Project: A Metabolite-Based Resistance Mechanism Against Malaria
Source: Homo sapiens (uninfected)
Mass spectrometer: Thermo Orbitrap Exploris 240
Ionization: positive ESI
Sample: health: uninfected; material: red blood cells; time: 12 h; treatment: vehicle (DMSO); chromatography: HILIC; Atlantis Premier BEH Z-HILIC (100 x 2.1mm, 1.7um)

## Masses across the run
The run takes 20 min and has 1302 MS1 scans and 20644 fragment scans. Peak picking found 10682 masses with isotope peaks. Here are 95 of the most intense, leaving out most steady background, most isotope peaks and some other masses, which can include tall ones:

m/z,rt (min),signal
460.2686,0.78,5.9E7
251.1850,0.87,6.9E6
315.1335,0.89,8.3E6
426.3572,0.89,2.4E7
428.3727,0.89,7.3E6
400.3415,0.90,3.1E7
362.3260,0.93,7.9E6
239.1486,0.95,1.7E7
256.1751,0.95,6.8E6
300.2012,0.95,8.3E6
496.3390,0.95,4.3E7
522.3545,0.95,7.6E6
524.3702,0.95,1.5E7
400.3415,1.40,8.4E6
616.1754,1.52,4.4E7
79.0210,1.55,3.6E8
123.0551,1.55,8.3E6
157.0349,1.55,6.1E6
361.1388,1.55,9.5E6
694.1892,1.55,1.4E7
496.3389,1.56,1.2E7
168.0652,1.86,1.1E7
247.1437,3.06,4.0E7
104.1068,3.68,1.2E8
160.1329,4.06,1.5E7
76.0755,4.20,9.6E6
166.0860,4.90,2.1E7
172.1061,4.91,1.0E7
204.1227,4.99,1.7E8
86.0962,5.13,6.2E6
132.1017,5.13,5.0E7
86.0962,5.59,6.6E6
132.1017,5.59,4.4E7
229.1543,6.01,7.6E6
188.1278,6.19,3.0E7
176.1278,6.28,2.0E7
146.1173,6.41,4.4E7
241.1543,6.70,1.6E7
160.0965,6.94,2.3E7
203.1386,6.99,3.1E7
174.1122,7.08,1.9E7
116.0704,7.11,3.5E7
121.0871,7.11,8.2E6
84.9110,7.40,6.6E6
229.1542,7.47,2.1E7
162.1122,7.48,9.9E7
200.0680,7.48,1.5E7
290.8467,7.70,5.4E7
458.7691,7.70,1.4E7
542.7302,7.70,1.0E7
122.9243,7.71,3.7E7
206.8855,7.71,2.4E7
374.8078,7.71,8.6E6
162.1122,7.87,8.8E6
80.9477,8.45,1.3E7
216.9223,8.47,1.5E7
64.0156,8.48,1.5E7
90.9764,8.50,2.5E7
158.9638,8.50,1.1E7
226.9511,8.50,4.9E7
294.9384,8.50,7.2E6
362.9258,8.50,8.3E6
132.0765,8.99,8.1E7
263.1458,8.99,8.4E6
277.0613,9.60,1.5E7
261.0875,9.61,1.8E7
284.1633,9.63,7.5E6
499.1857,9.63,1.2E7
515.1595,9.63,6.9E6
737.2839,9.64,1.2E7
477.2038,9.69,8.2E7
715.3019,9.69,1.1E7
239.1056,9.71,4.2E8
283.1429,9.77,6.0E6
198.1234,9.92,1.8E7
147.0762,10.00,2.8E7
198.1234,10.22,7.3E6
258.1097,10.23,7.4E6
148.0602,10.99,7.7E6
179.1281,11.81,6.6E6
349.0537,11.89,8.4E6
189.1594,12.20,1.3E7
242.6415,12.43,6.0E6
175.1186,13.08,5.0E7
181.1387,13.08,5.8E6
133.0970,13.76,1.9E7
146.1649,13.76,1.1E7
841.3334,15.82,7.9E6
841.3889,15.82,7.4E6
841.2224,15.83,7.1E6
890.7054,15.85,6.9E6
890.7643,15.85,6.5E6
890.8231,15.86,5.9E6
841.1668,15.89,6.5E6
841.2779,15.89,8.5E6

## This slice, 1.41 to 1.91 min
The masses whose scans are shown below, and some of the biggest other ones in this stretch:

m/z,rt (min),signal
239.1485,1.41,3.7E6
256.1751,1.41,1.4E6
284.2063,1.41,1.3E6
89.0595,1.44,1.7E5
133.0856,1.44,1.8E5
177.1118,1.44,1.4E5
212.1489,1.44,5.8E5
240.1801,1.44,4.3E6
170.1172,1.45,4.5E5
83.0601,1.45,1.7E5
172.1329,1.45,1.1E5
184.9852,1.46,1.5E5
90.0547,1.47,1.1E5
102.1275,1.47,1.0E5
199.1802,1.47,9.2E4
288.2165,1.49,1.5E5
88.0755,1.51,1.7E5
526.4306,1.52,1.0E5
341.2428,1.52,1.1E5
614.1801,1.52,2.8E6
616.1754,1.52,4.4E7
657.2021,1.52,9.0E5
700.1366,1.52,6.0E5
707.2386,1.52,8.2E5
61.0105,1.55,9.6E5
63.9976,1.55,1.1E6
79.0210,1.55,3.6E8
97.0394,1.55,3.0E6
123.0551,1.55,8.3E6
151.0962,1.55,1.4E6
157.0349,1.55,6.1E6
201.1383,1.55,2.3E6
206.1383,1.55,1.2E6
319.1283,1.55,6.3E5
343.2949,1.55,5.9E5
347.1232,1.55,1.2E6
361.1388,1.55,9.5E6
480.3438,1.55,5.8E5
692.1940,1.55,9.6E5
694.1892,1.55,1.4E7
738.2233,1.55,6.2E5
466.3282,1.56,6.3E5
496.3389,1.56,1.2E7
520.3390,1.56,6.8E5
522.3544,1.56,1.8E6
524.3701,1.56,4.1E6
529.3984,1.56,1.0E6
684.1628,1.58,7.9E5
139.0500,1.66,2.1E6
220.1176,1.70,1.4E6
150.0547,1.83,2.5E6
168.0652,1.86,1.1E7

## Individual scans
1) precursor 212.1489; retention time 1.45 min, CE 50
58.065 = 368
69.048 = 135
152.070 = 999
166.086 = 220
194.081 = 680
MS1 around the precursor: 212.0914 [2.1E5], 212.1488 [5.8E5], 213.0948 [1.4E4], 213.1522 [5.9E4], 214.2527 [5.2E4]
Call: Best ion formula, uncertain: C8H22NO5+. A better scan would help confirm this. Some main peaks are unassigned, so the spectrum may be mixed.

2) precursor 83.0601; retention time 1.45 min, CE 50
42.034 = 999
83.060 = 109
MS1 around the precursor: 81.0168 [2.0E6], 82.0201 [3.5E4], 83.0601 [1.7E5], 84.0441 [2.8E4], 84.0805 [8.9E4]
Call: Ion formula C4H7N2+; adduct and structure open. A better scan would help confirm this.
Peak assignments: m/z 42.034 C2H4N+ (loss of C2H3N) | m/z 83.060 precursor

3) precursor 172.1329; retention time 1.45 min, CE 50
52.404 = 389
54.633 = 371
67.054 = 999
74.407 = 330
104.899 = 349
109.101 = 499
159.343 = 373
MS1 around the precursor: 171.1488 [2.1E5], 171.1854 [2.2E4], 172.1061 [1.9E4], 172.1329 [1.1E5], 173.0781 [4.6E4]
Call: Ion formula C9H18NO2+; adduct and structure open. Some main peaks are unassigned, so the spectrum may be mixed.

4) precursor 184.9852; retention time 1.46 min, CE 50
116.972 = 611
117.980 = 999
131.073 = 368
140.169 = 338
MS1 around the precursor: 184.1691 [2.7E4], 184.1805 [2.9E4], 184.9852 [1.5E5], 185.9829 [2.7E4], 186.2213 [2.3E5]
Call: Reads as inorganic or metal-containing ion. A better scan would help confirm this.

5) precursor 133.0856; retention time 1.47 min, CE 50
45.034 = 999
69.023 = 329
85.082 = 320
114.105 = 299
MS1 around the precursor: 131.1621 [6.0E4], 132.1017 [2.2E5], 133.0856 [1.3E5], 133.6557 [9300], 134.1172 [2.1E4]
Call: Ion formula C6H13O3+; adduct and structure open. May be an in-source fragment.
Peak assignments: m/z 45.034 C2H5O+ (loss of C4H8O2)

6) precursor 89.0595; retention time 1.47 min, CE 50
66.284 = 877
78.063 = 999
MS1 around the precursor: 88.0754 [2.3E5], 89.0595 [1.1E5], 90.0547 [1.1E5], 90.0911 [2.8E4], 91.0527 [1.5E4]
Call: Ion formula C4H9O2+; adduct and structure open. A better scan would help confirm this. Some main peaks are unassigned, so the spectrum may be mixed.

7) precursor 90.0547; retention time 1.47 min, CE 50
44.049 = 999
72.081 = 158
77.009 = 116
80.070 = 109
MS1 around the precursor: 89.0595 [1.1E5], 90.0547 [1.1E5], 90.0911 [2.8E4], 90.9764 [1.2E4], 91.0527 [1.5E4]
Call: Ion C3H8NO2+, likely [M+H]+ of C3H7NO2; structure open.
Peak assignments: m/z 44.049 C2H6N+ (loss of CH2O2)
Candidates for C3H7NO2 [M+H]+, with the chance of each: 0.34 Sarcosine, CNCC(=O)O | 0.03 beta-Alanine, NCCC(=O)O | 0.63 none of these

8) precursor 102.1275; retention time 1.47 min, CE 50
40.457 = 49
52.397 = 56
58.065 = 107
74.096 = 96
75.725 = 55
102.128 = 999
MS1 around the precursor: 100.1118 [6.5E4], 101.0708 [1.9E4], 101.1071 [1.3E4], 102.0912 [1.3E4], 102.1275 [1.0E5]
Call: Ion C6H16N+, likely [M+H]+ of C6H15N; structure open. A better scan would help confirm this.
Peak assignments: m/z 58.065 C3H8N+ (loss of C3H8) | m/z 74.096 C4H12N+ (loss of C2H4) | m/z 102.128 precursor
Candidates for C6H15N [M+H]+, with the chance of each: 0.37 Triethylamine, CCN(CC)CC | 0.18 hexylamine, CCCCCCN | 0.03 1,3-Dimethylbutylamine, CC(C)CC(C)N | 0.42 none of these

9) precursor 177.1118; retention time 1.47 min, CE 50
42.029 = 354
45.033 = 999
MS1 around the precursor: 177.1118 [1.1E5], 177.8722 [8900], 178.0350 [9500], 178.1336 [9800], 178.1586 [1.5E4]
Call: Ion C8H17O4+, likely [M+H]+ of C8H16O4; structure open. A better scan would help confirm this.
Peak assignments: m/z 45.033 C2H5O+ (loss of C6H12O3)
Candidates for C8H16O4 [M+H]+, with the chance of each: 0.12 Metaldehyde, CC1OC(C)OC(C)OC(C)O1 | 0.88 none of these

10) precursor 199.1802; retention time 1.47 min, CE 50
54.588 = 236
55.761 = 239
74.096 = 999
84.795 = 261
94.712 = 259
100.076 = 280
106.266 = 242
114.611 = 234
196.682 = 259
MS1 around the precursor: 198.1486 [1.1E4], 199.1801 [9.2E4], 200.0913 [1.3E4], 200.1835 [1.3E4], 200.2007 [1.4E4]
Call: Ion C11H23N2O+, likely [M+H]+ of C11H22N2O; structure open. Some main peaks are unassigned, so the spectrum may be mixed.

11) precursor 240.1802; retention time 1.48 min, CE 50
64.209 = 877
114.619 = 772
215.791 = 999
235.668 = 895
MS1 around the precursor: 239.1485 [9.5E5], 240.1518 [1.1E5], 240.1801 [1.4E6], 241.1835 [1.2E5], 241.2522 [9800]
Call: Best ion formula, uncertain: C10H26NO5+. A better scan would help confirm this. Some main peaks are unassigned, so the spectrum may be mixed.

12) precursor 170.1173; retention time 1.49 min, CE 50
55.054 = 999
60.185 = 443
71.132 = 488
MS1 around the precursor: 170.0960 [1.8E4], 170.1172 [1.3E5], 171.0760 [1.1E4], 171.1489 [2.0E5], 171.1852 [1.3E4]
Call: Ion formula C9H16NO2+; adduct and structure open. A better scan would help confirm this.
Peak assignments: m/z 55.054 C4H7+ (loss of C5H9NO2)

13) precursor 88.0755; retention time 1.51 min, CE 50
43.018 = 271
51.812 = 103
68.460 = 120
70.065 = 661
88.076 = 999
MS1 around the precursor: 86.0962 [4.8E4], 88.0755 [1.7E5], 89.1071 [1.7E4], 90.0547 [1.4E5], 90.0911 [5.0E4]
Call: Ion C4H10NO+, likely [M+H]+ of C4H9NO; structure open.
Peak assignments: m/z 43.018 C2H3O+ (loss of C2H7N) | m/z 70.065 C4H8N+ (loss of H2O) | m/z 88.076 precursor
Candidates for C4H9NO [M+H]+, with the chance of each: 0.12 Dimethylacetamide, CC(=O)N(C)C | 0.07 3-aminobutan-2-one, CC(=O)C(C)N | 0.04 pyrrolidin-3-ol, OC1CCNC1 | 0.03 2-(1-Aziridinyl)ethanol, OCCN1CC1 | 0.74 none of these

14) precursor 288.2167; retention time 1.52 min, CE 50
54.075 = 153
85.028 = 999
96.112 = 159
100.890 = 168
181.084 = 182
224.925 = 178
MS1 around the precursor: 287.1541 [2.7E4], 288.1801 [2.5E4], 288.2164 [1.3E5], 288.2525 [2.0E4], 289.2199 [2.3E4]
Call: Best ion formula, uncertain: C15H30NO4+.
Peak assignments: m/z 85.028 C4H5O2+

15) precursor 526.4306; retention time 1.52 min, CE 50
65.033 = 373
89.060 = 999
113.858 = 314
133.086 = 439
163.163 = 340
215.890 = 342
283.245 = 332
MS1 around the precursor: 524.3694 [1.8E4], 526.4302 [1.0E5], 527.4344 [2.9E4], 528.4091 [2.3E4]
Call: Best ion formula, uncertain: C27H60NO8+.

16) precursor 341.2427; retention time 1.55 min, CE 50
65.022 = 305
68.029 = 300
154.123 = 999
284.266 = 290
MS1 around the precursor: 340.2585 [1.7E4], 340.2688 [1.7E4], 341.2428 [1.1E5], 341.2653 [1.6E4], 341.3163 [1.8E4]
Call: Best ion formula, uncertain: C18H33N2O4+. A better scan would help confirm this.
Peak assignments: m/z 154.123 C9H16NO+ (loss of C9H17NO3)

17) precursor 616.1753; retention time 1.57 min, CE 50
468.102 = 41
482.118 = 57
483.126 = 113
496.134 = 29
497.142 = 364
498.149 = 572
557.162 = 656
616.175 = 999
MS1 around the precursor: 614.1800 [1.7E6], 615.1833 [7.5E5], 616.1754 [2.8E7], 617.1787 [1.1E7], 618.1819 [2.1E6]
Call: Tentative formulas, best first: C24H36NNaO14P+, score 0.36.

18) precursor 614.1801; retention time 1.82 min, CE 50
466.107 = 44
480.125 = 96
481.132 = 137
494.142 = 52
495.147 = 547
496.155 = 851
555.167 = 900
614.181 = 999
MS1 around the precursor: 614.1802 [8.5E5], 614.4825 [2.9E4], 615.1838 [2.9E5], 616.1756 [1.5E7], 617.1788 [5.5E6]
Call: [2M+NH4]+ of C11H14N4O4S; a weak lead is 5'-Methylthioinosine, CSCC1OC(n2cnc3c(=O)[nH]cnc32)C(O)C1O or something close to it. Another ion of the same compound would help confirm this.
Peak assignments: m/z 466.107 C16H20N9O4S2+ (loss of C6H12O4) | m/z 481.132 C19H25N6O5S2+ (loss of C3H7N3O3) | m/z 495.147 C20H27N6O5S2+ (loss of C2H5N3O3) | m/z 496.155 C18H26N9O4S2+ (loss of C4H6O4) | m/z 614.181 precursor

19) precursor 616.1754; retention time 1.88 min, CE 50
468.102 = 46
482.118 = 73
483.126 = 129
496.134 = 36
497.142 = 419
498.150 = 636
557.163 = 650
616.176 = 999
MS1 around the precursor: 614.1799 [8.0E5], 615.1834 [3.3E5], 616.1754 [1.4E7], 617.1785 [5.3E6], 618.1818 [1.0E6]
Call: Tentative formulas, best first: C24H36NNaO14P+, score 0.35.

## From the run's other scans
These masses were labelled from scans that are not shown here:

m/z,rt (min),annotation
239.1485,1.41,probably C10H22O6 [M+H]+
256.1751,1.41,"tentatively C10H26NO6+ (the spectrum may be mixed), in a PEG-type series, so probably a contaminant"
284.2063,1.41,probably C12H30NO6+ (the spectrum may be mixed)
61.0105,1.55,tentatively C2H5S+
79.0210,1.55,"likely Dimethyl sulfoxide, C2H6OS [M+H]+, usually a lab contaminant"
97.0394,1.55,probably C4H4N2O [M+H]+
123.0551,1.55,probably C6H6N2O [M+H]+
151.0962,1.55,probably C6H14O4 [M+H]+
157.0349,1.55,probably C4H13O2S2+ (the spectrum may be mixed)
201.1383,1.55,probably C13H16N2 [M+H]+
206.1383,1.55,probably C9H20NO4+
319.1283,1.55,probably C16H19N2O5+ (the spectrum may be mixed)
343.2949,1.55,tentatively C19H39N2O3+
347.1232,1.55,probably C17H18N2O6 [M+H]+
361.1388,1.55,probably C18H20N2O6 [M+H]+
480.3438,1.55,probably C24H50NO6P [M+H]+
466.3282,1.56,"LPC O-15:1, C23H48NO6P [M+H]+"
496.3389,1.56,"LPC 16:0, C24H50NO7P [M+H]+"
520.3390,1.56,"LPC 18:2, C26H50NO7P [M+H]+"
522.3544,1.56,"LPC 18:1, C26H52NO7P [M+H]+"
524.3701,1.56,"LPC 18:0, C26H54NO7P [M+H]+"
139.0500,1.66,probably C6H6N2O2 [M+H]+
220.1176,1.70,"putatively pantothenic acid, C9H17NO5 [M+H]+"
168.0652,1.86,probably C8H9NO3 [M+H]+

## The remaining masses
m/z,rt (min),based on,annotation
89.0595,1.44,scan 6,probably C4H9O2+ (the spectrum may be mixed)
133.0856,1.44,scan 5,C6H13O3+
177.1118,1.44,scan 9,probably C8H16O4 [M+H]+
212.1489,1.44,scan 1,"tentatively C8H22NO5+ (the spectrum may be mixed), in a PEG-type series, so probably a contaminant"
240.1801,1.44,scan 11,tentatively C10H26NO5+ (the spectrum may be mixed)
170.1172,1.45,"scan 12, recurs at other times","probably C9H16NO2+ (perhaps background, or a peak's tail)"
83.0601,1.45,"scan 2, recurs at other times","probably C4H7N2+ (perhaps background, or a peak's tail)"
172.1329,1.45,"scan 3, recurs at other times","probably C9H18NO2+ (the spectrum may be mixed) (perhaps background, or a peak's tail)"
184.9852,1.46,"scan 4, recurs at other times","probably an inorganic or metal-containing ion (perhaps background, or a peak's tail)"
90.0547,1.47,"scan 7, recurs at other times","probably C3H7NO2 [M+H]+ (perhaps background, or a peak's tail)"
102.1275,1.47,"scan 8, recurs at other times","probably C6H15N [M+H]+ (perhaps background, or a peak's tail)"
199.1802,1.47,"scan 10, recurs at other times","probably C11H22N2O [M+H]+ (the spectrum may be mixed) (perhaps background, or a peak's tail)"
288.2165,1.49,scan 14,tentatively C15H30NO4+
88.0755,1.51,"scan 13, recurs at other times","probably C4H9NO [M+H]+ (perhaps background, or a peak's tail)"
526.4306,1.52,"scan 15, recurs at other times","tentatively C27H60NO8+ (perhaps background, or a peak's tail)"
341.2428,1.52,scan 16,tentatively C18H33N2O4+
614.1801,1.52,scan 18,"tentatively 5'-Methylthioinosine or an isomer, C11H14N4O4S [2M+NH4]+"
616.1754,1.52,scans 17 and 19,unlabelled
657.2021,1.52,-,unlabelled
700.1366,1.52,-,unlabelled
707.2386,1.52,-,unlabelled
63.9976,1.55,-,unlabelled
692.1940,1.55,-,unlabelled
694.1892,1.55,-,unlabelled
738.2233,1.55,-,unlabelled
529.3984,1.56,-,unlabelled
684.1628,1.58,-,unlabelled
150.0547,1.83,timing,probably [M+H-H2O]+ of the molecule that gives 168.0652 (C8H9NO3)

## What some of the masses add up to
- At 1.86 min, 2 masses probably come from one molecule, C8H9NO3: 168.0652 [M+H]+ and 150.0547 [M+H-H2O]+.